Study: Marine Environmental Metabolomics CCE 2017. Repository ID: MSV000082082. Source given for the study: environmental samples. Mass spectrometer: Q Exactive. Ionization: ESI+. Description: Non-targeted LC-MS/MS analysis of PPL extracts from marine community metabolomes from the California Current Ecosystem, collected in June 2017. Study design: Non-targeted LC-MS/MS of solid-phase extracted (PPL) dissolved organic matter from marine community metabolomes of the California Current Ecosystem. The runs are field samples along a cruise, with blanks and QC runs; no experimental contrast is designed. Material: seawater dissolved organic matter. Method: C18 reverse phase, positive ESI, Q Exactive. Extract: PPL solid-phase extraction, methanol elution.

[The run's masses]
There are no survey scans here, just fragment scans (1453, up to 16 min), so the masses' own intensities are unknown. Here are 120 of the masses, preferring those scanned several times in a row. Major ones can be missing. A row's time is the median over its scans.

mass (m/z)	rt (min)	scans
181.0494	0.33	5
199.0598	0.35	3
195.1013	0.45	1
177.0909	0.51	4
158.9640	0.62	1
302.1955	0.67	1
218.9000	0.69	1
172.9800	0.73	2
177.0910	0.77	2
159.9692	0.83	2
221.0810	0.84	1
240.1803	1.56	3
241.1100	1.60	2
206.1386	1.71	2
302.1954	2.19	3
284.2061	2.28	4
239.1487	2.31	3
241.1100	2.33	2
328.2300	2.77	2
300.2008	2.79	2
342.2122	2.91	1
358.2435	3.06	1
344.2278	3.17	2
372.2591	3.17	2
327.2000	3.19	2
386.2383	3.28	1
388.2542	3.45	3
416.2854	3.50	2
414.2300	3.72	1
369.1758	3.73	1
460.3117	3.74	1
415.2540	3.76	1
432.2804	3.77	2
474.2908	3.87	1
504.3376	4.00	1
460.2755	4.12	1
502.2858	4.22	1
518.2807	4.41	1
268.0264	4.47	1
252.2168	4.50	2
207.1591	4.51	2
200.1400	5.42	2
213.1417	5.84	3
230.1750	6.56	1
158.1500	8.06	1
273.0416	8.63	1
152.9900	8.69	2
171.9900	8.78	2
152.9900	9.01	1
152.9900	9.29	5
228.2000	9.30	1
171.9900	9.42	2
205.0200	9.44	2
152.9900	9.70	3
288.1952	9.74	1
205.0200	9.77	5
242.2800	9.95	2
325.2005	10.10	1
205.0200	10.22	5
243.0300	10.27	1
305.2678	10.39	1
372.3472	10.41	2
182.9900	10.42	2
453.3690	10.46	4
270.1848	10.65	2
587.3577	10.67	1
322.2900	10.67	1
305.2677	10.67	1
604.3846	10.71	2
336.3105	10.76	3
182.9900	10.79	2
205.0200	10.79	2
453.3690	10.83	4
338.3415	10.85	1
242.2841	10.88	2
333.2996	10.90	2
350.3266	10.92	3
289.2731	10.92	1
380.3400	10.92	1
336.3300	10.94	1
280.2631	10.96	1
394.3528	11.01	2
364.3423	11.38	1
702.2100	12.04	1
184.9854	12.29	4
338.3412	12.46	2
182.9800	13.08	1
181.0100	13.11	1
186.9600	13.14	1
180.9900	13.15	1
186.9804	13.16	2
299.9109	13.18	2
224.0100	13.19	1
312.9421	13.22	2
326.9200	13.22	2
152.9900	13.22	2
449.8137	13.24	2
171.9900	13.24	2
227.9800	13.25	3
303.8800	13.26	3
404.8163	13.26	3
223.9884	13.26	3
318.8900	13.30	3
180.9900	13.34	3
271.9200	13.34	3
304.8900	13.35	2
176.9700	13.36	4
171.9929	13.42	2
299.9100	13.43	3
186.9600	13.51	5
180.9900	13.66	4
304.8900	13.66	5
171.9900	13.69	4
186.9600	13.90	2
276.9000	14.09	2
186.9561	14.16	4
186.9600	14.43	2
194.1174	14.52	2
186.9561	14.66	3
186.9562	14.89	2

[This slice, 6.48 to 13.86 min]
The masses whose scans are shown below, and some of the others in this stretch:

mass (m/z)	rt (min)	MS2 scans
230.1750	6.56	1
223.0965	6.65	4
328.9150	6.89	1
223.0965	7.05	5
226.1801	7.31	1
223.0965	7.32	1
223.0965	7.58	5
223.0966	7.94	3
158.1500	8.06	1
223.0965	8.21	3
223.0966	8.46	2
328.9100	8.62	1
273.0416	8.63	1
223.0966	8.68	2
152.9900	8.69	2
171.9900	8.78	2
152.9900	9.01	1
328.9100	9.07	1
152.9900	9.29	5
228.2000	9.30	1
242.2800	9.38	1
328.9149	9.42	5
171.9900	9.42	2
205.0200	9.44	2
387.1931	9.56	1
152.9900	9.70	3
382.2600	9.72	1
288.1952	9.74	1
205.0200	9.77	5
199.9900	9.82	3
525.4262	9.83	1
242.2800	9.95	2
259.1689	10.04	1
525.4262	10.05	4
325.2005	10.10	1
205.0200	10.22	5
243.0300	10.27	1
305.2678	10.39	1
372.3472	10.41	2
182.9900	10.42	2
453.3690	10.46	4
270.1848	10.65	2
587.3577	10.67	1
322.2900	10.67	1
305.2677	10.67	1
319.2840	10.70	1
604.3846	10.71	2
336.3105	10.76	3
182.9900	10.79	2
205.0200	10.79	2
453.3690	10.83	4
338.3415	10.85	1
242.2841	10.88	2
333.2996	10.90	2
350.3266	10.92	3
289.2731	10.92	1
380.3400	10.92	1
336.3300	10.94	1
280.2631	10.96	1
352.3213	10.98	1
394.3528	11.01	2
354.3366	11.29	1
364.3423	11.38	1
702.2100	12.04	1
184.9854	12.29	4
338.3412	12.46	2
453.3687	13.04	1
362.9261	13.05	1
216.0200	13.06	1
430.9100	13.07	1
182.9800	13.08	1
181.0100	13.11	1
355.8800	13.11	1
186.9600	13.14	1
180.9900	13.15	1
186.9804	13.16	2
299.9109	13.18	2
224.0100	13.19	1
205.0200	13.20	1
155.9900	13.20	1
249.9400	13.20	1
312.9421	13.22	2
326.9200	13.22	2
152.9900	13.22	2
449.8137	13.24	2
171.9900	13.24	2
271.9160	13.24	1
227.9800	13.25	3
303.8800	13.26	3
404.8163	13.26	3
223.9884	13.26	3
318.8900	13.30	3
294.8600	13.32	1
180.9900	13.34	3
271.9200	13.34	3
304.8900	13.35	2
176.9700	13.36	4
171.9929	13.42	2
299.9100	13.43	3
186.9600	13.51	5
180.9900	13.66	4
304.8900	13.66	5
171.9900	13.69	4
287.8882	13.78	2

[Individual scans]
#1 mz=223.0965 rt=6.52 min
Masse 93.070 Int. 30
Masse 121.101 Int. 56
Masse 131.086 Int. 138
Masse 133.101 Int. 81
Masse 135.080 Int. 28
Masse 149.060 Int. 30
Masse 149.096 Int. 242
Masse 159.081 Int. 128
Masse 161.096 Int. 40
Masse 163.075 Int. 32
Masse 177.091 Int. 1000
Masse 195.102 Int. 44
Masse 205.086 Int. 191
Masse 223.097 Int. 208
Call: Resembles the [M+H]+ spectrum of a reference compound (CC(C(=O)O)=C1CCC2(C)CCC(=O)C(C)C2C1=O, m/z 265.1434); the precursor differs by -C3H6. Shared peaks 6, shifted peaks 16. Ion C12H15O4+, neutral C12H14O4. Treat the relationship as a lead only.
Peaks:
m/z 223.097 C12H15O4+ (precursor)
m/z 205.086 C12H13O3+ loss of H2O
m/z 195.102 C11H15O3+ loss of CO
m/z 177.091 C11H13O2+ loss of CH2O2
m/z 163.075 C10H11O2+ loss of C2H4O2
m/z 161.096 C11H13O+ loss of CH2O3
m/z 159.081 C11H11O+ loss of CH2O2 + H2O
m/z 149.096 C10H13O+ loss of C2H2O3
m/z 149.060 C9H9O2+ loss of C3H6O2
m/z 135.080 C9H11O+ loss of C3H4O3
m/z 133.101 C10H13+ loss of C2H2O4
m/z 131.086 C10H11+ loss of C2H4O4
m/z 121.101 C9H13+
m/z 93.070 C7H9+

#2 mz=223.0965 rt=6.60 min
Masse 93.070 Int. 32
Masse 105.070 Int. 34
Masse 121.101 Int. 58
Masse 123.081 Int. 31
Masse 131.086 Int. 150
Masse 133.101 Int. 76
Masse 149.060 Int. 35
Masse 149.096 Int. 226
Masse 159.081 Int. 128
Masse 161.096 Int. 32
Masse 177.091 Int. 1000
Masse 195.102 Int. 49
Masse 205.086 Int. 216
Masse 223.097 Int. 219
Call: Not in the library, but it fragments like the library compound (CC(C(=O)O)=C1CCC2(C)CCC(=O)C(C)C2C1=O) offset by -42.0470 = -C3H6. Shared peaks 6, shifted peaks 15. Formula C12H14O4, [M+H]+. The scaffold is a hypothesis.
Peaks:
m/z 223.097 C12H15O4+ (precursor)
m/z 205.086 C12H13O3+ loss of H2O
m/z 195.102 C11H15O3+ loss of CO
m/z 177.091 C11H13O2+ loss of CH2O2
m/z 161.096 C11H13O+ loss of CH2O3
m/z 159.081 C11H11O+ loss of CH2O2 + H2O
m/z 149.096 C10H13O+ loss of C2H2O3
m/z 149.060 C9H9O2+ loss of C3H6O2
m/z 133.101 C10H13+ loss of C2H2O4
m/z 131.086 C10H11+ loss of C2H4O4
m/z 123.081 C8H11O+
m/z 121.101 C9H13+
m/z 105.070 C8H9+
m/z 93.070 C7H9+

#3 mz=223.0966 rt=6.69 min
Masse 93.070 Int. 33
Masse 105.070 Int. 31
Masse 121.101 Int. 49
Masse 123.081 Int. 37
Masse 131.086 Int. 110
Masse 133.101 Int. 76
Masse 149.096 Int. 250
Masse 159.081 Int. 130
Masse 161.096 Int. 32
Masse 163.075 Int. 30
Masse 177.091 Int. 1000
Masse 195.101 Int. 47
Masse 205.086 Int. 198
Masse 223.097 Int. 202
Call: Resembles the [M+H]+ spectrum of a known compound (CC(C(=O)O)=C1CCC2(C)CCC(=O)C(C)C2C1=O, m/z 265.1434); the precursor differs by -C3H6. 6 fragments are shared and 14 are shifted. Formula C12H14O4, [M+H]+. The scaffold is a hypothesis.
Peaks:
m/z 223.097 C12H15O4+ (precursor)
m/z 205.086 C12H13O3+ loss of H2O
m/z 195.101 C11H15O3+ loss of CO
m/z 177.091 C11H13O2+ loss of CH2O2
m/z 163.075 C10H11O2+ loss of C2H4O2
m/z 161.096 C11H13O+ loss of CH2O3
m/z 159.081 C11H11O+ loss of CH2O2 + H2O
m/z 149.096 C10H13O+ loss of C2H2O3
m/z 133.101 C10H13+ loss of C2H2O4
m/z 131.086 C10H11+ loss of C2H4O4
m/z 123.081 C8H11O+
m/z 121.101 C9H13+
m/z 105.070 C8H9+
m/z 93.070 C7H9+

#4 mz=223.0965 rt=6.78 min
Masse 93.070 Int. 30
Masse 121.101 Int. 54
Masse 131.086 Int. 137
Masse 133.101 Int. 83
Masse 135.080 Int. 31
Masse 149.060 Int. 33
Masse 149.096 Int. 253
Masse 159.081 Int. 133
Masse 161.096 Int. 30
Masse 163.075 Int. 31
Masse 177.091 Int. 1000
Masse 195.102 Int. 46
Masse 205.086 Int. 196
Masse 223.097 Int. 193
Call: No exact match. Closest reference: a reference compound, CC(C(=O)O)=C1CCC2(C)CCC(=O)C(C)C2C1=O ([M+H]+ 265.1434), shifted by -42.0470 (-C3H6). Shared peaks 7, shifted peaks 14. That gives C12H14O4 ([M+H]+). The scaffold is a hypothesis.
Peaks:
m/z 223.097 C12H15O4+ (precursor)
m/z 205.086 C12H13O3+ loss of H2O
m/z 195.102 C11H15O3+ loss of CO
m/z 177.091 C11H13O2+ loss of CH2O2
m/z 163.075 C10H11O2+ loss of C2H4O2
m/z 161.096 C11H13O+ loss of CH2O3
m/z 159.081 C11H11O+ loss of CH2O2 + H2O
m/z 149.096 C10H13O+ loss of C2H2O3
m/z 149.060 C9H9O2+ loss of C3H6O2
m/z 135.080 C9H11O+ loss of C3H4O3
m/z 133.101 C10H13+ loss of C2H2O4
m/z 131.086 C10H11+ loss of C2H4O4
m/z 121.101 C9H13+
m/z 93.070 C7H9+

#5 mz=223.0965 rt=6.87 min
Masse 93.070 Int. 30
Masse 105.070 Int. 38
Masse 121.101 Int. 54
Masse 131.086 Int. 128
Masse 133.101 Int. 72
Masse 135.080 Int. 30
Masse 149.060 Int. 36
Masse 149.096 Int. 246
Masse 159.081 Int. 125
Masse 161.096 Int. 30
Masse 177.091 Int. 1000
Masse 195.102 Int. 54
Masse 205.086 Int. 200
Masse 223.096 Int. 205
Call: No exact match. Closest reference: a known compound, CC(C(=O)O)=C1CCC2(C)CCC(=O)C(C)C2C1=O ([M+H]+ 265.1434), shifted by -42.0470 (-C3H6). 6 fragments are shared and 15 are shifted. Ion C12H15O4+, neutral C12H14O4. Treat the relationship as a lead only.
Peaks:
m/z 223.096 C12H15O4+ (precursor)
m/z 205.086 C12H13O3+ loss of H2O
m/z 195.102 C11H15O3+ loss of CO
m/z 177.091 C11H13O2+ loss of CH2O2
m/z 161.096 C11H13O+ loss of CH2O3
m/z 159.081 C11H11O+ loss of CH2O2 + H2O
m/z 149.096 C10H13O+ loss of C2H2O3
m/z 149.060 C9H9O2+ loss of C3H6O2
m/z 135.080 C9H11O+ loss of C3H4O3
m/z 133.101 C10H13+ loss of C2H2O4
m/z 131.086 C10H11+ loss of C2H4O4
m/z 121.101 C9H13+
m/z 105.070 C8H9+
m/z 93.070 C7H9+

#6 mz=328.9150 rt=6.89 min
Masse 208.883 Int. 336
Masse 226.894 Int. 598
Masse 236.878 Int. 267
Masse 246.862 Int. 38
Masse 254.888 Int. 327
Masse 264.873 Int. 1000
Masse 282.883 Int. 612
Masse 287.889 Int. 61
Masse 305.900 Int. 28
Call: Likely inorganic or metal-containing ion.

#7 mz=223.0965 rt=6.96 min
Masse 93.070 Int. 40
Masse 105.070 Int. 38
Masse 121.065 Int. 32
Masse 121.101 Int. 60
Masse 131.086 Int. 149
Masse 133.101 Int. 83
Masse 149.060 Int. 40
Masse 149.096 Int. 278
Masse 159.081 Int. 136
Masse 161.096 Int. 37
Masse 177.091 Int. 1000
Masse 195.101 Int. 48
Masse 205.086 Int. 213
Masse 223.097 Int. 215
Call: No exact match. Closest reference: a known compound, CC(C(=O)O)=C1CCC2(C)CCC(=O)C(C)C2C1=O ([M+H]+ 265.1434), shifted by -42.0470 (-C3H6). 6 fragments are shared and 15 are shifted. So [M+H]+ of C12H14O4. The scaffold is a hypothesis.
Peaks:
m/z 223.097 C12H15O4+ (precursor)
m/z 205.086 C12H13O3+ loss of H2O
m/z 195.101 C11H15O3+ loss of CO
m/z 177.091 C11H13O2+ loss of CH2O2
m/z 161.096 C11H13O+ loss of CH2O3
m/z 159.081 C11H11O+ loss of CH2O2 + H2O
m/z 149.096 C10H13O+ loss of C2H2O3
m/z 149.060 C9H9O2+ loss of C3H6O2
m/z 133.101 C10H13+ loss of C2H2O4
m/z 131.086 C10H11+ loss of C2H4O4
m/z 121.101 C9H13+
m/z 121.065 C8H9O+
m/z 105.070 C8H9+
m/z 93.070 C7H9+

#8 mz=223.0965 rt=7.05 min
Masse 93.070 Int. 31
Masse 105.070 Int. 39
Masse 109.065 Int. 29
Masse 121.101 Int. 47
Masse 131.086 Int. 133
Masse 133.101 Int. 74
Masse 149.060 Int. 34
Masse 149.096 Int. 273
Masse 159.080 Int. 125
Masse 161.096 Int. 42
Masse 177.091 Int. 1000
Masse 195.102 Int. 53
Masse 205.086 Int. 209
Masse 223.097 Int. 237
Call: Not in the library, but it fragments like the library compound (CC(C(=O)O)=C1CCC2(C)CCC(=O)C(C)C2C1=O) offset by -42.0470 = -C3H6. (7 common, 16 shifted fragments) Formula C12H14O4, [M+H]+. The scaffold is a hypothesis.
Peaks:
m/z 223.097 C12H15O4+ (precursor)
m/z 205.086 C12H13O3+ loss of H2O
m/z 195.102 C11H15O3+ loss of CO
m/z 177.091 C11H13O2+ loss of CH2O2
m/z 161.096 C11H13O+ loss of CH2O3
m/z 159.080 C11H11O+ loss of CH2O2 + H2O
m/z 149.096 C10H13O+ loss of C2H2O3
m/z 149.060 C9H9O2+ loss of C3H6O2
m/z 133.101 C10H13+ loss of C2H2O4
m/z 131.086 C10H11+ loss of C2H4O4
m/z 121.101 C9H13+
m/z 109.065 C7H9O+
m/z 105.070 C8H9+
m/z 93.070 C7H9+

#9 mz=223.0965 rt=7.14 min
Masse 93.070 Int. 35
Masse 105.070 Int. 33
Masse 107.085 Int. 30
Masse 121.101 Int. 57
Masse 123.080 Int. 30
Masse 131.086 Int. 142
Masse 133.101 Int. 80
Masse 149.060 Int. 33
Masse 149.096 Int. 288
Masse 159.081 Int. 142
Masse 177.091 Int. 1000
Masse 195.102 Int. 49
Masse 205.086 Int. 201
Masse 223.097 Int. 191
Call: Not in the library, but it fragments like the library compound (CC(C(=O)O)=C1CCC2(C)CCC(=O)C(C)C2C1=O) offset by -42.0470 = -C3H6. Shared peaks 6, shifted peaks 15. Formula C12H14O4, [M+H]+. The link is tentative.
Peaks:
m/z 223.097 C12H15O4+ (precursor)
m/z 205.086 C12H13O3+ loss of H2O
m/z 195.102 C11H15O3+ loss of CO
m/z 177.091 C11H13O2+ loss of CH2O2
m/z 159.081 C11H11O+ loss of CH2O2 + H2O
m/z 149.096 C10H13O+ loss of C2H2O3
m/z 149.060 C9H9O2+ loss of C3H6O2
m/z 133.101 C10H13+ loss of C2H2O4
m/z 131.086 C10H11+ loss of C2H4O4
m/z 123.080 C8H11O+
m/z 121.101 C9H13+
m/z 107.085 C8H11+
m/z 105.070 C8H9+
m/z 93.070 C7H9+

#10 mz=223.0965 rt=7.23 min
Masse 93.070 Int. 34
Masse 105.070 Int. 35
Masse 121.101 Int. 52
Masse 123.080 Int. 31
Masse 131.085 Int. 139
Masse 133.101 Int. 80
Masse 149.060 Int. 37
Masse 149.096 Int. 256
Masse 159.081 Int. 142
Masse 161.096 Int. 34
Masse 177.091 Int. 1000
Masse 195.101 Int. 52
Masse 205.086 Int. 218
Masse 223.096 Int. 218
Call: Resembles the [M+H]+ spectrum of a known compound (CC(C(=O)O)=C1CCC2(C)CCC(=O)C(C)C2C1=O, m/z 265.1434); the precursor differs by -C3H6. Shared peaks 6, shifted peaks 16. Likely C12H14O4, observed as [M+H]+. The formula is firmer than the structure.
Peaks:
m/z 223.096 C12H15O4+ (precursor)
m/z 205.086 C12H13O3+ loss of H2O
m/z 195.101 C11H15O3+ loss of CO
m/z 177.091 C11H13O2+ loss of CH2O2
m/z 161.096 C11H13O+ loss of CH2O3
m/z 159.081 C11H11O+ loss of CH2O2 + H2O
m/z 149.096 C10H13O+ loss of C2H2O3
m/z 149.060 C9H9O2+ loss of C3H6O2
m/z 133.101 C10H13+ loss of C2H2O4
m/z 131.085 C10H11+ loss of C2H4O4
m/z 123.080 C8H11O+
m/z 121.101 C9H13+
m/z 105.070 C8H9+
m/z 93.070 C7H9+

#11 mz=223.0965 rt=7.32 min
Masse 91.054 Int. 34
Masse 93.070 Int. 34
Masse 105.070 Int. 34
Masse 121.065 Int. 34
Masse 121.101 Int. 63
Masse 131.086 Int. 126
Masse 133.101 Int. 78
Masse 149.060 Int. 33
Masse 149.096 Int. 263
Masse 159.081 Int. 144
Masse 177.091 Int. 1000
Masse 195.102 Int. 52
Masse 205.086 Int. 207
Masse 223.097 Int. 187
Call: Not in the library, but it fragments like a known compound (CC(C(=O)O)=C1CCC2(C)CCC(=O)C(C)C2C1=O) offset by -42.0470 = -C3H6. 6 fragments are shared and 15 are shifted. That gives C12H14O4 ([M+H]+). The link is tentative.
Peaks:
m/z 223.097 C12H15O4+ (precursor)
m/z 205.086 C12H13O3+ loss of H2O
m/z 195.102 C11H15O3+ loss of CO
m/z 177.091 C11H13O2+ loss of CH2O2
m/z 159.081 C11H11O+ loss of CH2O2 + H2O
m/z 149.096 C10H13O+ loss of C2H2O3
m/z 149.060 C9H9O2+ loss of C3H6O2
m/z 133.101 C10H13+ loss of C2H2O4
m/z 131.086 C10H11+ loss of C2H4O4
m/z 121.101 C9H13+
m/z 121.065 C8H9O+
m/z 105.070 C8H9+
m/z 93.070 C7H9+
m/z 91.054 C7H7+

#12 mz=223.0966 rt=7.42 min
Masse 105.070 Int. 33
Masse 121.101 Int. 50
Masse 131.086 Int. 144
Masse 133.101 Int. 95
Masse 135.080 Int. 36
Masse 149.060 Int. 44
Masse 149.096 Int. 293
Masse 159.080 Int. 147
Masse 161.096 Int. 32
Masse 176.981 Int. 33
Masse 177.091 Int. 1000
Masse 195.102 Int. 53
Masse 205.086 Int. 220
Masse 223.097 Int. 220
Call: Level 3: related to the [M+H]+ ion of a known compound, CC(C(=O)O)=C1CCC2(C)CCC(=O)C(C)C2C1=O, with -C3H6 (-42.0470 Da). 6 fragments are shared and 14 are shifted. So [M+H]+ of C12H14O4. The scaffold is a hypothesis.
Peaks:
m/z 223.097 C12H15O4+ (precursor)
m/z 205.086 C12H13O3+ loss of H2O
m/z 195.102 C11H15O3+ loss of CO
m/z 177.091 C11H13O2+ loss of CH2O2
m/z 161.096 C11H13O+ loss of CH2O3
m/z 159.080 C11H11O+ loss of CH2O2 + H2O
m/z 149.096 C10H13O+ loss of C2H2O3
m/z 149.060 C9H9O2+ loss of C3H6O2
m/z 135.080 C9H11O+ loss of C3H4O3
m/z 133.101 C10H13+ loss of C2H2O4
m/z 131.086 C10H11+ loss of C2H4O4
m/z 121.101 C9H13+
m/z 105.070 C8H9+

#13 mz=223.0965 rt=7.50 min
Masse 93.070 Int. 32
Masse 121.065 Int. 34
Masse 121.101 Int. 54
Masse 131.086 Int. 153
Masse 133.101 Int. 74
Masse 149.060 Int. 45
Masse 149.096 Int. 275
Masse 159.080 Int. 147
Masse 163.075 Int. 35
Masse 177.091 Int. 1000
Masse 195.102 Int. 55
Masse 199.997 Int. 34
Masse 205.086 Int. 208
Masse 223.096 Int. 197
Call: Level 3: related to the [M+H]+ ion of a known compound, CC(C(=O)O)=C1CCC2(C)CCC(=O)C(C)C2C1=O, with -C3H6 (-42.0470 Da). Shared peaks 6, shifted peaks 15. Formula C12H14O4, [M+H]+. Treat the relationship as a lead only.
Peaks:
m/z 223.096 C12H15O4+ (precursor)
m/z 205.086 C12H13O3+ loss of H2O
m/z 195.102 C11H15O3+ loss of CO
m/z 177.091 C11H13O2+ loss of CH2O2
m/z 163.075 C10H11O2+ loss of C2H4O2
m/z 159.080 C11H11O+ loss of CH2O2 + H2O
m/z 149.096 C10H13O+ loss of C2H2O3
m/z 149.060 C9H9O2+ loss of C3H6O2
m/z 133.101 C10H13+ loss of C2H2O4
m/z 131.086 C10H11+ loss of C2H4O4
m/z 121.101 C9H13+
m/z 121.065 C8H9O+
m/z 93.070 C7H9+

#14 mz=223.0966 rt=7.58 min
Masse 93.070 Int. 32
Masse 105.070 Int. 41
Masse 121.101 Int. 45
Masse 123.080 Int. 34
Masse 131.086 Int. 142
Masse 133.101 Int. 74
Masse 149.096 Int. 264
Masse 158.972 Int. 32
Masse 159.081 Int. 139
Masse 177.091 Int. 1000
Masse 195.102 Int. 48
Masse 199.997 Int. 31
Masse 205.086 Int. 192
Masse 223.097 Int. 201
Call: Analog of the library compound (CC(C(=O)O)=C1CCC2(C)CCC(=O)C(C)C2C1=O); mass difference -42.0470, -C3H6. (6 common, 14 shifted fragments) That gives C12H14O4 ([M+H]+). The scaffold is a hypothesis.
Peaks:
m/z 223.097 C12H15O4+ (precursor)
m/z 205.086 C12H13O3+ loss of H2O
m/z 195.102 C11H15O3+ loss of CO
m/z 177.091 C11H13O2+ loss of CH2O2
m/z 159.081 C11H11O+ loss of CH2O2 + H2O
m/z 149.096 C10H13O+ loss of C2H2O3
m/z 133.101 C10H13+ loss of C2H2O4
m/z 131.086 C10H11+ loss of C2H4O4
m/z 123.080 C8H11O+
m/z 121.101 C9H13+
m/z 105.070 C8H9+
m/z 93.070 C7H9+

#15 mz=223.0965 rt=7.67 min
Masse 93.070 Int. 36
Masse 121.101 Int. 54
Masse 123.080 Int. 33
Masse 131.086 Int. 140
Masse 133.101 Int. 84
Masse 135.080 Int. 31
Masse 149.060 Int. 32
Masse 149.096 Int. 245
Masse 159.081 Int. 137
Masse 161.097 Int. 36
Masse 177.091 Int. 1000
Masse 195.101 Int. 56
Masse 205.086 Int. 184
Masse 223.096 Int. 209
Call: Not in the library, but it fragments like a known compound (CC(C(=O)O)=C1CCC2(C)CCC(=O)C(C)C2C1=O) offset by -42.0470 = -C3H6. (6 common, 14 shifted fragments) Formula C12H14O4, [M+H]+. The formula is firmer than the structure.
Peaks:
m/z 223.096 C12H15O4+ (precursor)
m/z 205.086 C12H13O3+ loss of H2O
m/z 195.101 C11H15O3+ loss of CO
m/z 177.091 C11H13O2+ loss of CH2O2
m/z 161.097 C11H13O+ loss of CH2O3
m/z 159.081 C11H11O+ loss of CH2O2 + H2O
m/z 149.096 C10H13O+ loss of C2H2O3
m/z 149.060 C9H9O2+ loss of C3H6O2
m/z 135.080 C9H11O+ loss of C3H4O3
m/z 133.101 C10H13+ loss of C2H2O4
m/z 131.086 C10H11+ loss of C2H4O4
m/z 123.080 C8H11O+
m/z 121.101 C9H13+
m/z 93.070 C7H9+

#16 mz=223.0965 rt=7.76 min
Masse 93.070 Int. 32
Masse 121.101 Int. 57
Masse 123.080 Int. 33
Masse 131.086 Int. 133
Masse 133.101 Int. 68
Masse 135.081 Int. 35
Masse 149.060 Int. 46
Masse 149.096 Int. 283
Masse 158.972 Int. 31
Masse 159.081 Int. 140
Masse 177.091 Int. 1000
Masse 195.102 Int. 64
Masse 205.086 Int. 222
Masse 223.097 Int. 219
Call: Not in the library, but it fragments like a known compound (CC(C(=O)O)=C1CCC2(C)CCC(=O)C(C)C2C1=O) offset by -42.0470 = -C3H6. 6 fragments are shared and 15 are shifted. Formula C12H14O4, [M+H]+. The scaffold is a hypothesis.
Peaks:
m/z 223.097 C12H15O4+ (precursor)
m/z 205.086 C12H13O3+ loss of H2O
m/z 195.102 C11H15O3+ loss of CO
m/z 177.091 C11H13O2+ loss of CH2O2
m/z 159.081 C11H11O+ loss of CH2O2 + H2O
m/z 149.096 C10H13O+ loss of C2H2O3
m/z 149.060 C9H9O2+ loss of C3H6O2
m/z 135.081 C9H11O+ loss of C3H4O3
m/z 133.101 C10H13+ loss of C2H2O4
m/z 131.086 C10H11+ loss of C2H4O4
m/z 123.080 C8H11O+
m/z 121.101 C9H13+
m/z 93.070 C7H9+

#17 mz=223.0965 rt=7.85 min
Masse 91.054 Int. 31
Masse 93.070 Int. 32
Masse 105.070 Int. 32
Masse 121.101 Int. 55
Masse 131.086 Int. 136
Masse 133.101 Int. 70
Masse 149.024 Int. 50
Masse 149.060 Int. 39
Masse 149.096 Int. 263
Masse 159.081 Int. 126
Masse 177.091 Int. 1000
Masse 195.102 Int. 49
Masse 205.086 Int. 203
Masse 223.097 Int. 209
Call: Level 3: related to the [M+H]+ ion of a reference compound, CC(C(=O)O)=C1CCC2(C)CCC(=O)C(C)C2C1=O, with -C3H6 (-42.0470 Da). (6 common, 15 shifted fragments) Formula C12H14O4, [M+H]+. The link is tentative.
Peaks:
m/z 223.097 C12H15O4+ (precursor)
m/z 205.086 C12H13O3+ loss of H2O
m/z 195.102 C11H15O3+ loss of CO
m/z 177.091 C11H13O2+ loss of CH2O2
m/z 159.081 C11H11O+ loss of CH2O2 + H2O
m/z 149.096 C10H13O+ loss of C2H2O3
m/z 149.060 C9H9O2+ loss of C3H6O2
m/z 133.101 C10H13+ loss of C2H2O4
m/z 131.086 C10H11+ loss of C2H4O4
m/z 121.101 C9H13+
m/z 105.070 C8H9+
m/z 93.070 C7H9+
m/z 91.054 C7H7+

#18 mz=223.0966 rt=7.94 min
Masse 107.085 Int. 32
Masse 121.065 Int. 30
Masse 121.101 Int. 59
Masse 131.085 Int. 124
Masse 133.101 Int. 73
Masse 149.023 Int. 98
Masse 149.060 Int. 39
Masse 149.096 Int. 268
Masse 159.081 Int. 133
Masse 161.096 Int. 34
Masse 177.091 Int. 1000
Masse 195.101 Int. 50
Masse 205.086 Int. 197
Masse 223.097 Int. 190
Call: Level 3: related to the [M+H]+ ion of a known compound, CC(C(=O)O)=C1CCC2(C)CCC(=O)C(C)C2C1=O, with -C3H6 (-42.0470 Da). 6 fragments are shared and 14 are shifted. So [M+H]+ of C12H14O4. The formula is firmer than the structure.
Peaks:
m/z 223.097 C12H15O4+ (precursor)
m/z 205.086 C12H13O3+ loss of H2O
m/z 195.101 C11H15O3+ loss of CO
m/z 177.091 C11H13O2+ loss of CH2O2
m/z 161.096 C11H13O+ loss of CH2O3
m/z 159.081 C11H11O+ loss of CH2O2 + H2O
m/z 149.096 C10H13O+ loss of C2H2O3
m/z 149.060 C9H9O2+ loss of C3H6O2
m/z 133.101 C10H13+ loss of C2H2O4
m/z 131.085 C10H11+ loss of C2H4O4
m/z 121.101 C9H13+
m/z 121.065 C8H9O+
m/z 107.085 C8H11+

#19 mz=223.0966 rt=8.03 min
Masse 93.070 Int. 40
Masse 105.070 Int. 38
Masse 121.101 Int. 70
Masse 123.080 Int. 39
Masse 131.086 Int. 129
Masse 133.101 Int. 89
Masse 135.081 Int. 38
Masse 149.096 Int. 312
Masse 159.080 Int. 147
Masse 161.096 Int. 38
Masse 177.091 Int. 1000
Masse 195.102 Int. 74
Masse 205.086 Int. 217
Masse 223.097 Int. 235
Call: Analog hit: a known compound | CC(C(=O)O)=C1CCC2(C)CCC(=O)C(C)C2C1=O | [M+H]+ | delta -42.0470 | -C3H6. (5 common, 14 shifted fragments) That gives C12H14O4 ([M+H]+). Treat the relationship as a lead only.
Peaks:
m/z 223.097 C12H15O4+ (precursor)
m/z 205.086 C12H13O3+ loss of H2O
m/z 195.102 C11H15O3+ loss of CO
m/z 177.091 C11H13O2+ loss of CH2O2
m/z 161.096 C11H13O+ loss of CH2O3
m/z 159.080 C11H11O+ loss of CH2O2 + H2O
m/z 149.096 C10H13O+ loss of C2H2O3
m/z 135.081 C9H11O+ loss of C3H4O3
m/z 133.101 C10H13+ loss of C2H2O4
m/z 131.086 C10H11+ loss of C2H4O4
m/z 123.080 C8H11O+
m/z 121.101 C9H13+
m/z 105.070 C8H9+
m/z 93.070 C7H9+

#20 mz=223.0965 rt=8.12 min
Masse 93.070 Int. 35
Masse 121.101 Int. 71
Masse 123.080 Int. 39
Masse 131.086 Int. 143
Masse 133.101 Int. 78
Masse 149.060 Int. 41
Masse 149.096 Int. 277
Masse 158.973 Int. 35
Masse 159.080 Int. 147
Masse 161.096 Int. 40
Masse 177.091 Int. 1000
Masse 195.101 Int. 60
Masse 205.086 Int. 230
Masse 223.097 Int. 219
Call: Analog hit: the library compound | CC(C(=O)O)=C1CCC2(C)CCC(=O)C(C)C2C1=O | [M+H]+ | delta -42.0470 | -C3H6. (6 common, 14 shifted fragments) That gives C12H14O4 ([M+H]+). The scaffold is a hypothesis.
Peaks:
m/z 223.097 C12H15O4+ (precursor)
m/z 205.086 C12H13O3+ loss of H2O
m/z 195.101 C11H15O3+ loss of CO
m/z 177.091 C11H13O2+ loss of CH2O2
m/z 161.096 C11H13O+ loss of CH2O3
m/z 159.080 C11H11O+ loss of CH2O2 + H2O
m/z 149.096 C10H13O+ loss of C2H2O3
m/z 149.060 C9H9O2+ loss of C3H6O2
m/z 133.101 C10H13+ loss of C2H2O4
m/z 131.086 C10H11+ loss of C2H4O4
m/z 123.080 C8H11O+
m/z 121.101 C9H13+
m/z 93.070 C7H9+

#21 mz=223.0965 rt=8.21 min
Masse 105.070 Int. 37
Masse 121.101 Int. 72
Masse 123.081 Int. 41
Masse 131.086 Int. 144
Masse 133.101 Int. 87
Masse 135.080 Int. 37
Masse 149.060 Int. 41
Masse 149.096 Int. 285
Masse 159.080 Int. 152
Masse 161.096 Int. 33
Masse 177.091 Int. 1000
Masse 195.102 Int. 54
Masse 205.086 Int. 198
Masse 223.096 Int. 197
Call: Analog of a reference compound (CC(C(=O)O)=C1CCC2(C)CCC(=O)C(C)C2C1=O); mass difference -42.0470, -C3H6. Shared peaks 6, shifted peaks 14. Likely C12H14O4, observed as [M+H]+. The scaffold is a hypothesis.
Peaks:
m/z 223.096 C12H15O4+ (precursor)
m/z 205.086 C12H13O3+ loss of H2O
m/z 195.102 C11H15O3+ loss of CO
m/z 177.091 C11H13O2+ loss of CH2O2
m/z 161.096 C11H13O+ loss of CH2O3
m/z 159.080 C11H11O+ loss of CH2O2 + H2O
m/z 149.096 C10H13O+ loss of C2H2O3
m/z 149.060 C9H9O2+ loss of C3H6O2
m/z 135.080 C9H11O+ loss of C3H4O3
m/z 133.101 C10H13+ loss of C2H2O4
m/z 131.086 C10H11+ loss of C2H4O4
m/z 123.081 C8H11O+
m/z 121.101 C9H13+
m/z 105.070 C8H9+

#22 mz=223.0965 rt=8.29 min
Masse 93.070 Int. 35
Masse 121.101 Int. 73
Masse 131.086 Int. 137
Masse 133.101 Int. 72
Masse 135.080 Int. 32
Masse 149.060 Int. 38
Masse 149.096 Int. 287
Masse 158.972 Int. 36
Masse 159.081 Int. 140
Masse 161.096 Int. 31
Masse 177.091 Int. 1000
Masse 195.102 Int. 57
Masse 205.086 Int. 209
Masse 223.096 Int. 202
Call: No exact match. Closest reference: a known compound, CC(C(=O)O)=C1CCC2(C)CCC(=O)C(C)C2C1=O ([M+H]+ 265.1434), shifted by -42.0470 (-C3H6). (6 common, 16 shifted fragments) That gives C12H14O4 ([M+H]+). Treat the relationship as a lead only.
Peaks:
m/z 223.096 C12H15O4+ (precursor)
m/z 205.086 C12H13O3+ loss of H2O
m/z 195.102 C11H15O3+ loss of CO
m/z 177.091 C11H13O2+ loss of CH2O2
m/z 161.096 C11H13O+ loss of CH2O3
m/z 159.081 C11H11O+ loss of CH2O2 + H2O
m/z 149.096 C10H13O+ loss of C2H2O3
m/z 149.060 C9H9O2+ loss of C3H6O2
m/z 135.080 C9H11O+ loss of C3H4O3
m/z 133.101 C10H13+ loss of C2H2O4
m/z 131.086 C10H11+ loss of C2H4O4
m/z 121.101 C9H13+
m/z 93.070 C7H9+

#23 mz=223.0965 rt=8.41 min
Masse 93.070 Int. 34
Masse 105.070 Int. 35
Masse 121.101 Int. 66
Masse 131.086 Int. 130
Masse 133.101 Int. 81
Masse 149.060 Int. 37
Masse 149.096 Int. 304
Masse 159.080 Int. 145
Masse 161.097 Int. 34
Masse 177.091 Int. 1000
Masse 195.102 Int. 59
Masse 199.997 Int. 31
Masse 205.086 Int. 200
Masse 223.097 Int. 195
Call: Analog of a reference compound (CC(C(=O)O)=C1CCC2(C)CCC(=O)C(C)C2C1=O); mass difference -42.0470, -C3H6. (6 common, 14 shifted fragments) Formula C12H14O4, [M+H]+. The formula is firmer than the structure.
Peaks:
m/z 223.097 C12H15O4+ (precursor)
m/z 205.086 C12H13O3+ loss of H2O
m/z 195.102 C11H15O3+ loss of CO
m/z 177.091 C11H13O2+ loss of CH2O2
m/z 161.097 C11H13O+ loss of CH2O3
m/z 159.080 C11H11O+ loss of CH2O2 + H2O
m/z 149.096 C10H13O+ loss of C2H2O3
m/z 149.060 C9H9O2+ loss of C3H6O2
m/z 133.101 C10H13+ loss of C2H2O4
m/z 131.086 C10H11+ loss of C2H4O4
m/z 121.101 C9H13+
m/z 105.070 C8H9+
m/z 93.070 C7H9+

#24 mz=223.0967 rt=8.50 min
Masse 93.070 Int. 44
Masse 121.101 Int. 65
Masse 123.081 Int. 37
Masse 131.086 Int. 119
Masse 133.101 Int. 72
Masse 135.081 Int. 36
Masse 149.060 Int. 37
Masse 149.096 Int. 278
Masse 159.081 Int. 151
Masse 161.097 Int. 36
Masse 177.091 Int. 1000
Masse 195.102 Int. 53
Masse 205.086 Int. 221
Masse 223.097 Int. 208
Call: Level 3: related to the [M+H]+ ion of a known compound, CC(C(=O)O)=C1CCC2(C)CCC(=O)C(C)C2C1=O, with -C3H6 (-42.0470 Da). (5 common, 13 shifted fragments) That gives C12H14O4 ([M+H]+). The scaffold is a hypothesis.
Peaks:
m/z 223.097 C12H15O4+ (precursor)
m/z 205.086 C12H13O3+ loss of H2O
m/z 195.102 C11H15O3+ loss of CO
m/z 177.091 C11H13O2+ loss of CH2O2
m/z 161.097 C11H13O+ loss of CH2O3
m/z 159.081 C11H11O+ loss of CH2O2 + H2O
m/z 149.096 C10H13O+ loss of C2H2O3
m/z 149.060 C9H9O2+ loss of C3H6O2
m/z 135.081 C9H11O+ loss of C3H4O3
m/z 133.101 C10H13+ loss of C2H2O4
m/z 131.086 C10H11+ loss of C2H4O4
m/z 123.081 C8H11O+
m/z 121.101 C9H13+
m/z 93.070 C7H9+

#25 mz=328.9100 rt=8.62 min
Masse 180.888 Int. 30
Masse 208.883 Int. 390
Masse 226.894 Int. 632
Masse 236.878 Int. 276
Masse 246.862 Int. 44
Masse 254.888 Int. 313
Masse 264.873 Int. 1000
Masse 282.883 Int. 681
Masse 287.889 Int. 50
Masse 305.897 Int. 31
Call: Likely inorganic or metal-containing ion.

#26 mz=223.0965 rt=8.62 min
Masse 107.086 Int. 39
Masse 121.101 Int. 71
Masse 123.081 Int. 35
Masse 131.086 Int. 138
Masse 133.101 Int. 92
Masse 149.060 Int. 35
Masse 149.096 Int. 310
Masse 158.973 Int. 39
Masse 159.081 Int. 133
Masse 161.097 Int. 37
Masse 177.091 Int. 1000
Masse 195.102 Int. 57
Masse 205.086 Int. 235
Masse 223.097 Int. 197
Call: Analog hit: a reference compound | CC(C(=O)O)=C1CCC2(C)CCC(=O)C(C)C2C1=O | [M+H]+ | delta -42.0470 | -C3H6. 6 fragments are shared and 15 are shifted. Formula C12H14O4, [M+H]+. The link is tentative.
Peaks:
m/z 223.097 C12H15O4+ (precursor)
m/z 205.086 C12H13O3+ loss of H2O
m/z 195.102 C11H15O3+ loss of CO
m/z 177.091 C11H13O2+ loss of CH2O2
m/z 161.097 C11H13O+ loss of CH2O3
m/z 159.081 C11H11O+ loss of CH2O2 + H2O
m/z 149.096 C10H13O+ loss of C2H2O3
m/z 149.060 C9H9O2+ loss of C3H6O2
m/z 133.101 C10H13+ loss of C2H2O4
m/z 131.086 C10H11+ loss of C2H4O4
m/z 123.081 C8H11O+
m/z 121.101 C9H13+
m/z 107.086 C8H11+

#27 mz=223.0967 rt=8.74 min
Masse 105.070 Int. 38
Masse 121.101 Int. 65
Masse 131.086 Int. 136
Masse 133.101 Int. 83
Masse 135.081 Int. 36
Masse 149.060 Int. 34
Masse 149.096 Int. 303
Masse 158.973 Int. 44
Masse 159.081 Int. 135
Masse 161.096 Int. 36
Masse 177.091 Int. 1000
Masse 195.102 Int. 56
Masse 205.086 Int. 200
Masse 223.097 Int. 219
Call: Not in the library, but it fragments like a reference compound (CC(C(=O)O)=C1CCC2(C)CCC(=O)C(C)C2C1=O) offset by -42.0470 = -C3H6. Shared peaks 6, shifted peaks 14. Likely C12H14O4, observed as [M+H]+. The formula is firmer than the structure.
Peaks:
m/z 223.097 C12H15O4+ (precursor)
m/z 205.086 C12H13O3+ loss of H2O
m/z 195.102 C11H15O3+ loss of CO
m/z 177.091 C11H13O2+ loss of CH2O2
m/z 161.096 C11H13O+ loss of CH2O3
m/z 159.081 C11H11O+ loss of CH2O2 + H2O
m/z 149.096 C10H13O+ loss of C2H2O3
m/z 149.060 C9H9O2+ loss of C3H6O2
m/z 135.081 C9H11O+ loss of C3H4O3
m/z 133.101 C10H13+ loss of C2H2O4
m/z 131.086 C10H11+ loss of C2H4O4
m/z 121.101 C9H13+
m/z 105.070 C8H9+

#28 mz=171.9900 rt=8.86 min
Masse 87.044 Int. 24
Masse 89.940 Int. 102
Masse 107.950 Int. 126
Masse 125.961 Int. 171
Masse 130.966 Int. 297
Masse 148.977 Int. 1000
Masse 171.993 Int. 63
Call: Likely inorganic or metal-containing ion.

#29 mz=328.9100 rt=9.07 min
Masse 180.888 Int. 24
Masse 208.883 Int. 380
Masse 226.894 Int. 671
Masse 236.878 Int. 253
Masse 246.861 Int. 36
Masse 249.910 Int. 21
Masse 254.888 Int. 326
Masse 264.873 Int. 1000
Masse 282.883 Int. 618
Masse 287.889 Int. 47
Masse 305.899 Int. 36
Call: Likely inorganic or metal-containing ion.

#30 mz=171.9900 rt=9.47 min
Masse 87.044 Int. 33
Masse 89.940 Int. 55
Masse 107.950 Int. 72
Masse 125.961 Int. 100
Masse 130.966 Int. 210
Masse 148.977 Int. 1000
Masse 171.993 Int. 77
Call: Likely inorganic or metal-containing ion.

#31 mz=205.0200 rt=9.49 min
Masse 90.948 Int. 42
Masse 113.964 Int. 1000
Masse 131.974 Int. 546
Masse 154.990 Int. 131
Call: Likely inorganic or metal-containing ion.

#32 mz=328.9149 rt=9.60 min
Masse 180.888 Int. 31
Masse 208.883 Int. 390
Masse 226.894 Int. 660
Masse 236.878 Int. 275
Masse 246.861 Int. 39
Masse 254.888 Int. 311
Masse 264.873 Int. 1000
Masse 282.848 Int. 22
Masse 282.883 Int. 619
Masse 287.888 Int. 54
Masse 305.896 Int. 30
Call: Likely inorganic or metal-containing ion.

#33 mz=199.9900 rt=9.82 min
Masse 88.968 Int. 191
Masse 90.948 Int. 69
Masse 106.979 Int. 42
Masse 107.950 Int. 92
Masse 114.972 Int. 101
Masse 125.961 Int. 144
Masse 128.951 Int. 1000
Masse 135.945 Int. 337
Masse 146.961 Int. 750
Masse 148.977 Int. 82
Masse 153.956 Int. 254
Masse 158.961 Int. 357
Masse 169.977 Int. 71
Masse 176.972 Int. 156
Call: Likely inorganic or metal-containing ion.

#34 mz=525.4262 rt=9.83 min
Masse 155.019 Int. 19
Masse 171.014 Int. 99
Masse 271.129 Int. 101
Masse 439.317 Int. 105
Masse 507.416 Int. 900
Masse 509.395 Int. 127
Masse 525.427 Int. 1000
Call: Level 4: C30H56N2O5 | [M+H]+.
Peaks:
m/z 525.427 C30H57N2O5+ (precursor)
m/z 509.395 C29H53N2O5+ loss of CH4
m/z 507.416 C30H55N2O4+ loss of H2O
m/z 439.317 C24H43N2O5+ loss of C6H14
m/z 271.129 C12H19N2O5+

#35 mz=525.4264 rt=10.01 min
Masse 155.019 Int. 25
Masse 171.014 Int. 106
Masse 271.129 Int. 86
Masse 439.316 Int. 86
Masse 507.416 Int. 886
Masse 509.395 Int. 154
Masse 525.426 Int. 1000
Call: Ion C30H57N2O5+; neutral C30H56N2O5, RDBE 4; structure open.
Peaks:
m/z 525.426 C30H57N2O5+ (precursor)
m/z 509.395 C29H53N2O5+ loss of CH4
m/z 507.416 C30H55N2O4+ loss of H2O
m/z 439.316 C24H43N2O5+ loss of C6H14
m/z 271.129 C12H19N2O5+

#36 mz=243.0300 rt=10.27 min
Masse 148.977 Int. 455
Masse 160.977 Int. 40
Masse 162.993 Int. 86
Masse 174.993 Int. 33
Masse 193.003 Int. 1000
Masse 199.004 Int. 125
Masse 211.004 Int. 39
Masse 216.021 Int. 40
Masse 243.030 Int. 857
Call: Likely metal adduct ion.

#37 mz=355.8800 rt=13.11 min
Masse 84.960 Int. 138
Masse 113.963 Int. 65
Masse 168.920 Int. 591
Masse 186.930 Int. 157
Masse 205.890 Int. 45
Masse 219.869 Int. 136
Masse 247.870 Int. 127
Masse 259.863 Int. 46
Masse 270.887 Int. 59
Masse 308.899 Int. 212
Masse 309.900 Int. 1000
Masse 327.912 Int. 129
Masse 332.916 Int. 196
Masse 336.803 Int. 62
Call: Likely inorganic or metal-containing ion.

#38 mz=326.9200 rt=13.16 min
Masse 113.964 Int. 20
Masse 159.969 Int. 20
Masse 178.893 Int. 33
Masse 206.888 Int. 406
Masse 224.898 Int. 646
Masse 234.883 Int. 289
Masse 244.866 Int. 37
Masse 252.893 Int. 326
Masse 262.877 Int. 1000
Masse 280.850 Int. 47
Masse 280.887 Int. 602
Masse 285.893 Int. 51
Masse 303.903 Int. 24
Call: Likely inorganic or metal-containing ion.

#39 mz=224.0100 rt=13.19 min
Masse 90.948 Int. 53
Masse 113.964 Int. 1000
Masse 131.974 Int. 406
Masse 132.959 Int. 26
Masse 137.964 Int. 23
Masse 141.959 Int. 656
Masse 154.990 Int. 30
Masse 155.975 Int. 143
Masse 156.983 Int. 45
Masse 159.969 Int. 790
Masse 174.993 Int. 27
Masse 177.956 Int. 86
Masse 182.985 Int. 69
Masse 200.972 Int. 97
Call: Likely inorganic or metal-containing ion.

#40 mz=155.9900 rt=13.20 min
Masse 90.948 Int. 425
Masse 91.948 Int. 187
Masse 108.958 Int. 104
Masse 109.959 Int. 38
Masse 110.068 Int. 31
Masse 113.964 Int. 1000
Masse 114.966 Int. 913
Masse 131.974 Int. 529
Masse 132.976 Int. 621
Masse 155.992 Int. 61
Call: Likely inorganic or metal-containing ion.

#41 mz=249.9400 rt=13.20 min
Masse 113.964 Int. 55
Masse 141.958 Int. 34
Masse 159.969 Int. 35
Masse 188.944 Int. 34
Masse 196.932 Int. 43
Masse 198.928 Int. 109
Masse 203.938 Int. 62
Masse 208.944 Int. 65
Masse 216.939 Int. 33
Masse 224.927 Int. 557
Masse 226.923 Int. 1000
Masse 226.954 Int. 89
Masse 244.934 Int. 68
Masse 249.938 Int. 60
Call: Likely inorganic or metal-containing ion.

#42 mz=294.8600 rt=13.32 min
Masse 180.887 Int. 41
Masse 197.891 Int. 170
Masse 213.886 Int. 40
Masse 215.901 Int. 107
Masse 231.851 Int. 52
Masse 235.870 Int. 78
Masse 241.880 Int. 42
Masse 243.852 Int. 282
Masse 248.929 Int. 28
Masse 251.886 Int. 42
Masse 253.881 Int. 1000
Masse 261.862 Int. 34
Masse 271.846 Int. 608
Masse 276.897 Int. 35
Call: Likely inorganic or metal-containing ion.

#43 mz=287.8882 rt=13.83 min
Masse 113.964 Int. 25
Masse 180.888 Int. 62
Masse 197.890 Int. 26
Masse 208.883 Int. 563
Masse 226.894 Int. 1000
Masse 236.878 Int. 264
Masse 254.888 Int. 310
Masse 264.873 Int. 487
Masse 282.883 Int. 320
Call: Likely inorganic or metal-containing ion.

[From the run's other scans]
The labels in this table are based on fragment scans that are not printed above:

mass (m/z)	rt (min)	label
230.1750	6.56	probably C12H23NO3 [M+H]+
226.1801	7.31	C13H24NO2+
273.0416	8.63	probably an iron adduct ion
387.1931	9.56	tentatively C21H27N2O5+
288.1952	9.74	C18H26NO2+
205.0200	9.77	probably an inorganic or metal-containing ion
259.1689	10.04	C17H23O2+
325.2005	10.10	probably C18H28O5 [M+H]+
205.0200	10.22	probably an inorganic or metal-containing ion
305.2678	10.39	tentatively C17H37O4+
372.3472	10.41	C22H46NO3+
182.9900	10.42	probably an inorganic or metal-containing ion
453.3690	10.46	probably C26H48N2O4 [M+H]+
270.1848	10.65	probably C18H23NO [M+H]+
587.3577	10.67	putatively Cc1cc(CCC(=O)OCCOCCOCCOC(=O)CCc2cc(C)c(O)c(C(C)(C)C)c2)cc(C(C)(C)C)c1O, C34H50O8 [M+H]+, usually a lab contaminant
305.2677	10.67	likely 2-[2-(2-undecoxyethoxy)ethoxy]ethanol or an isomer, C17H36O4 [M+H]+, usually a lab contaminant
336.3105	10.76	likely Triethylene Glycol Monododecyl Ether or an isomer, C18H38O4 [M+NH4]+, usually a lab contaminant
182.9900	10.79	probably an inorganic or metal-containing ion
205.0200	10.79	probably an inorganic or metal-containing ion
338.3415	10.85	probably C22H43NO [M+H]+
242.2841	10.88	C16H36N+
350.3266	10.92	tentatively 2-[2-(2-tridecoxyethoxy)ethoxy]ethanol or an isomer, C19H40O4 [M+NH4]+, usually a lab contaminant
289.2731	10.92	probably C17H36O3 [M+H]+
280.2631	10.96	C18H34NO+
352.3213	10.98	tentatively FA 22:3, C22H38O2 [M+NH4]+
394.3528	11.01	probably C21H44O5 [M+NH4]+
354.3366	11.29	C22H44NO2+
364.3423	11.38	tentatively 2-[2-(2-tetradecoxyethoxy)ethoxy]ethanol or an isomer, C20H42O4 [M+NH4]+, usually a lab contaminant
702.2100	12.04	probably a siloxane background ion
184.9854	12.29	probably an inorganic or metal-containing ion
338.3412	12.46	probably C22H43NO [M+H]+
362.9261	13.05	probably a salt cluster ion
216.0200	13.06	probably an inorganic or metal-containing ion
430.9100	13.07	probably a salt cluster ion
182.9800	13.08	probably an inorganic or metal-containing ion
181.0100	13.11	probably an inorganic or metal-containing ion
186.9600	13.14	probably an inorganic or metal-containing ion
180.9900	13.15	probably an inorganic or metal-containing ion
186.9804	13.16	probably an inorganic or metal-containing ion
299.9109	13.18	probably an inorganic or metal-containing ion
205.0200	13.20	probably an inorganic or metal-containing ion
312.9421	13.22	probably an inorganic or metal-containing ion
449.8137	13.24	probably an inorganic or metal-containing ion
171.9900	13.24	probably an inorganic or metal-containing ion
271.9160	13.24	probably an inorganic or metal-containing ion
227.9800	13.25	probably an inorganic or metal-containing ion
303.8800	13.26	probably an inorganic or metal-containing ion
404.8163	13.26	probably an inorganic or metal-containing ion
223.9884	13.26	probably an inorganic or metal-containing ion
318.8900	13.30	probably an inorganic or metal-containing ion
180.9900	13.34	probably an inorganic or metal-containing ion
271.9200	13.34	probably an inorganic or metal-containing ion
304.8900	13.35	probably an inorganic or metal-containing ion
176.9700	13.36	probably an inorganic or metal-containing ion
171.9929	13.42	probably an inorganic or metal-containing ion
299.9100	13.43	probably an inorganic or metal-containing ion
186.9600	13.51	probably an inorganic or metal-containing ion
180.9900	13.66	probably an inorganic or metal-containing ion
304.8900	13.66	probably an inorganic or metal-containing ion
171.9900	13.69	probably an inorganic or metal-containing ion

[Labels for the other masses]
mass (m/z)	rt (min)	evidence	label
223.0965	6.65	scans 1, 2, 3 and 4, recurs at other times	probably C12H14O4 [M+H]+ (perhaps background, or a peak's tail)
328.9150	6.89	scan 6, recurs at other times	probably an inorganic or metal-containing ion (perhaps background, or a peak's tail)
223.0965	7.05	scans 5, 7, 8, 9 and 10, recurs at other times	probably C12H14O4 [M+H]+ (perhaps background, or a peak's tail)
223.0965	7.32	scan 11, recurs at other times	probably C12H14O4 [M+H]+ (perhaps background, or a peak's tail)
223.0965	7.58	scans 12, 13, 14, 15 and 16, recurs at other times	probably C12H14O4 [M+H]+ (perhaps background, or a peak's tail)
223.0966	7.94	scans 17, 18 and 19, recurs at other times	probably C12H14O4 [M+H]+ (perhaps background, or a peak's tail)
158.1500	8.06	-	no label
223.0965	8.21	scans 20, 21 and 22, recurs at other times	probably C12H14O4 [M+H]+ (perhaps background, or a peak's tail)
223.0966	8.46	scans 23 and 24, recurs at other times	probably C12H14O4 [M+H]+ (perhaps background, or a peak's tail)
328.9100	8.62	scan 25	probably an inorganic or metal-containing ion
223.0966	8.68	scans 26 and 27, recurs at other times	probably C12H14O4 [M+H]+ (perhaps background, or a peak's tail)
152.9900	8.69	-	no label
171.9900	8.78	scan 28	probably an inorganic or metal-containing ion
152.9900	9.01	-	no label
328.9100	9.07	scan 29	probably an inorganic or metal-containing ion
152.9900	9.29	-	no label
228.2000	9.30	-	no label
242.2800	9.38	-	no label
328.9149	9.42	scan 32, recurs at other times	probably an inorganic or metal-containing ion (perhaps background, or a peak's tail)
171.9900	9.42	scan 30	probably an inorganic or metal-containing ion
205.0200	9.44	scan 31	probably an inorganic or metal-containing ion
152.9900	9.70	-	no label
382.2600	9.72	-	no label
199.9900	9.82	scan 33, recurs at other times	probably an inorganic or metal-containing ion (perhaps background, or a peak's tail)
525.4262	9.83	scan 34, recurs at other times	probably C30H56N2O5 [M+H]+ (perhaps background, or a peak's tail)
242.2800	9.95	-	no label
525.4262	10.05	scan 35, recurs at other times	C30H57N2O5+ (perhaps background, or a peak's tail)
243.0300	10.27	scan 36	probably a metal adduct ion
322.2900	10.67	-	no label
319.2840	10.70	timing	probably [M+H]+ of the molecule that gives 336.3105 (likely Triethylene Glycol Monododecyl Ether or an isomer), usually a lab contaminant
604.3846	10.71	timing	probably [M+NH4]+ of the molecule that gives 587.3577 (C34H50O8), usually a lab contaminant
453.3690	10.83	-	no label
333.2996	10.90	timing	probably [M+H]+ of the molecule that gives 350.3266 (tentatively 2-[2-(2-tridecoxyethoxy)ethoxy]ethanol or an isomer), usually a lab contaminant
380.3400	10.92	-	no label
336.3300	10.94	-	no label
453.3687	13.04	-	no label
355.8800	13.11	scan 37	probably an inorganic or metal-containing ion
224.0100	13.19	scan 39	probably an inorganic or metal-containing ion
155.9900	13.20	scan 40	probably an inorganic or metal-containing ion
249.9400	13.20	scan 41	probably an inorganic or metal-containing ion
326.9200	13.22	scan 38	probably an inorganic or metal-containing ion
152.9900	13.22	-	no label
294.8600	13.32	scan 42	probably an inorganic or metal-containing ion
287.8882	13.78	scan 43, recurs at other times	probably an inorganic or metal-containing ion (perhaps background, or a peak's tail)

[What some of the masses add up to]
- At 10.67 min, 2 masses probably come from one molecule, putatively Cc1cc(CCC(=O)OCCOCCOCCOC(=O)CCc2cc(C)c(O)c(C(C)(C)C)c2)cc(C(C)(C)C)c1O (C34H50O8), usually a lab contaminant: 587.3577 [M+H]+ and 604.3846 [M+NH4]+.
- At 10.76 min, 2 masses probably come from one molecule, likely Triethylene Glycol Monododecyl Ether or an isomer (C18H38O4), usually a lab contaminant: 336.3105 [M+NH4]+ and 319.2840 [M+H]+.
- At 10.92 min, 2 masses probably come from one molecule, tentatively 2-[2-(2-tridecoxyethoxy)ethoxy]ethanol or an isomer (C19H40O4), usually a lab contaminant: 350.3266 [M+NH4]+ and 333.2996 [M+H]+.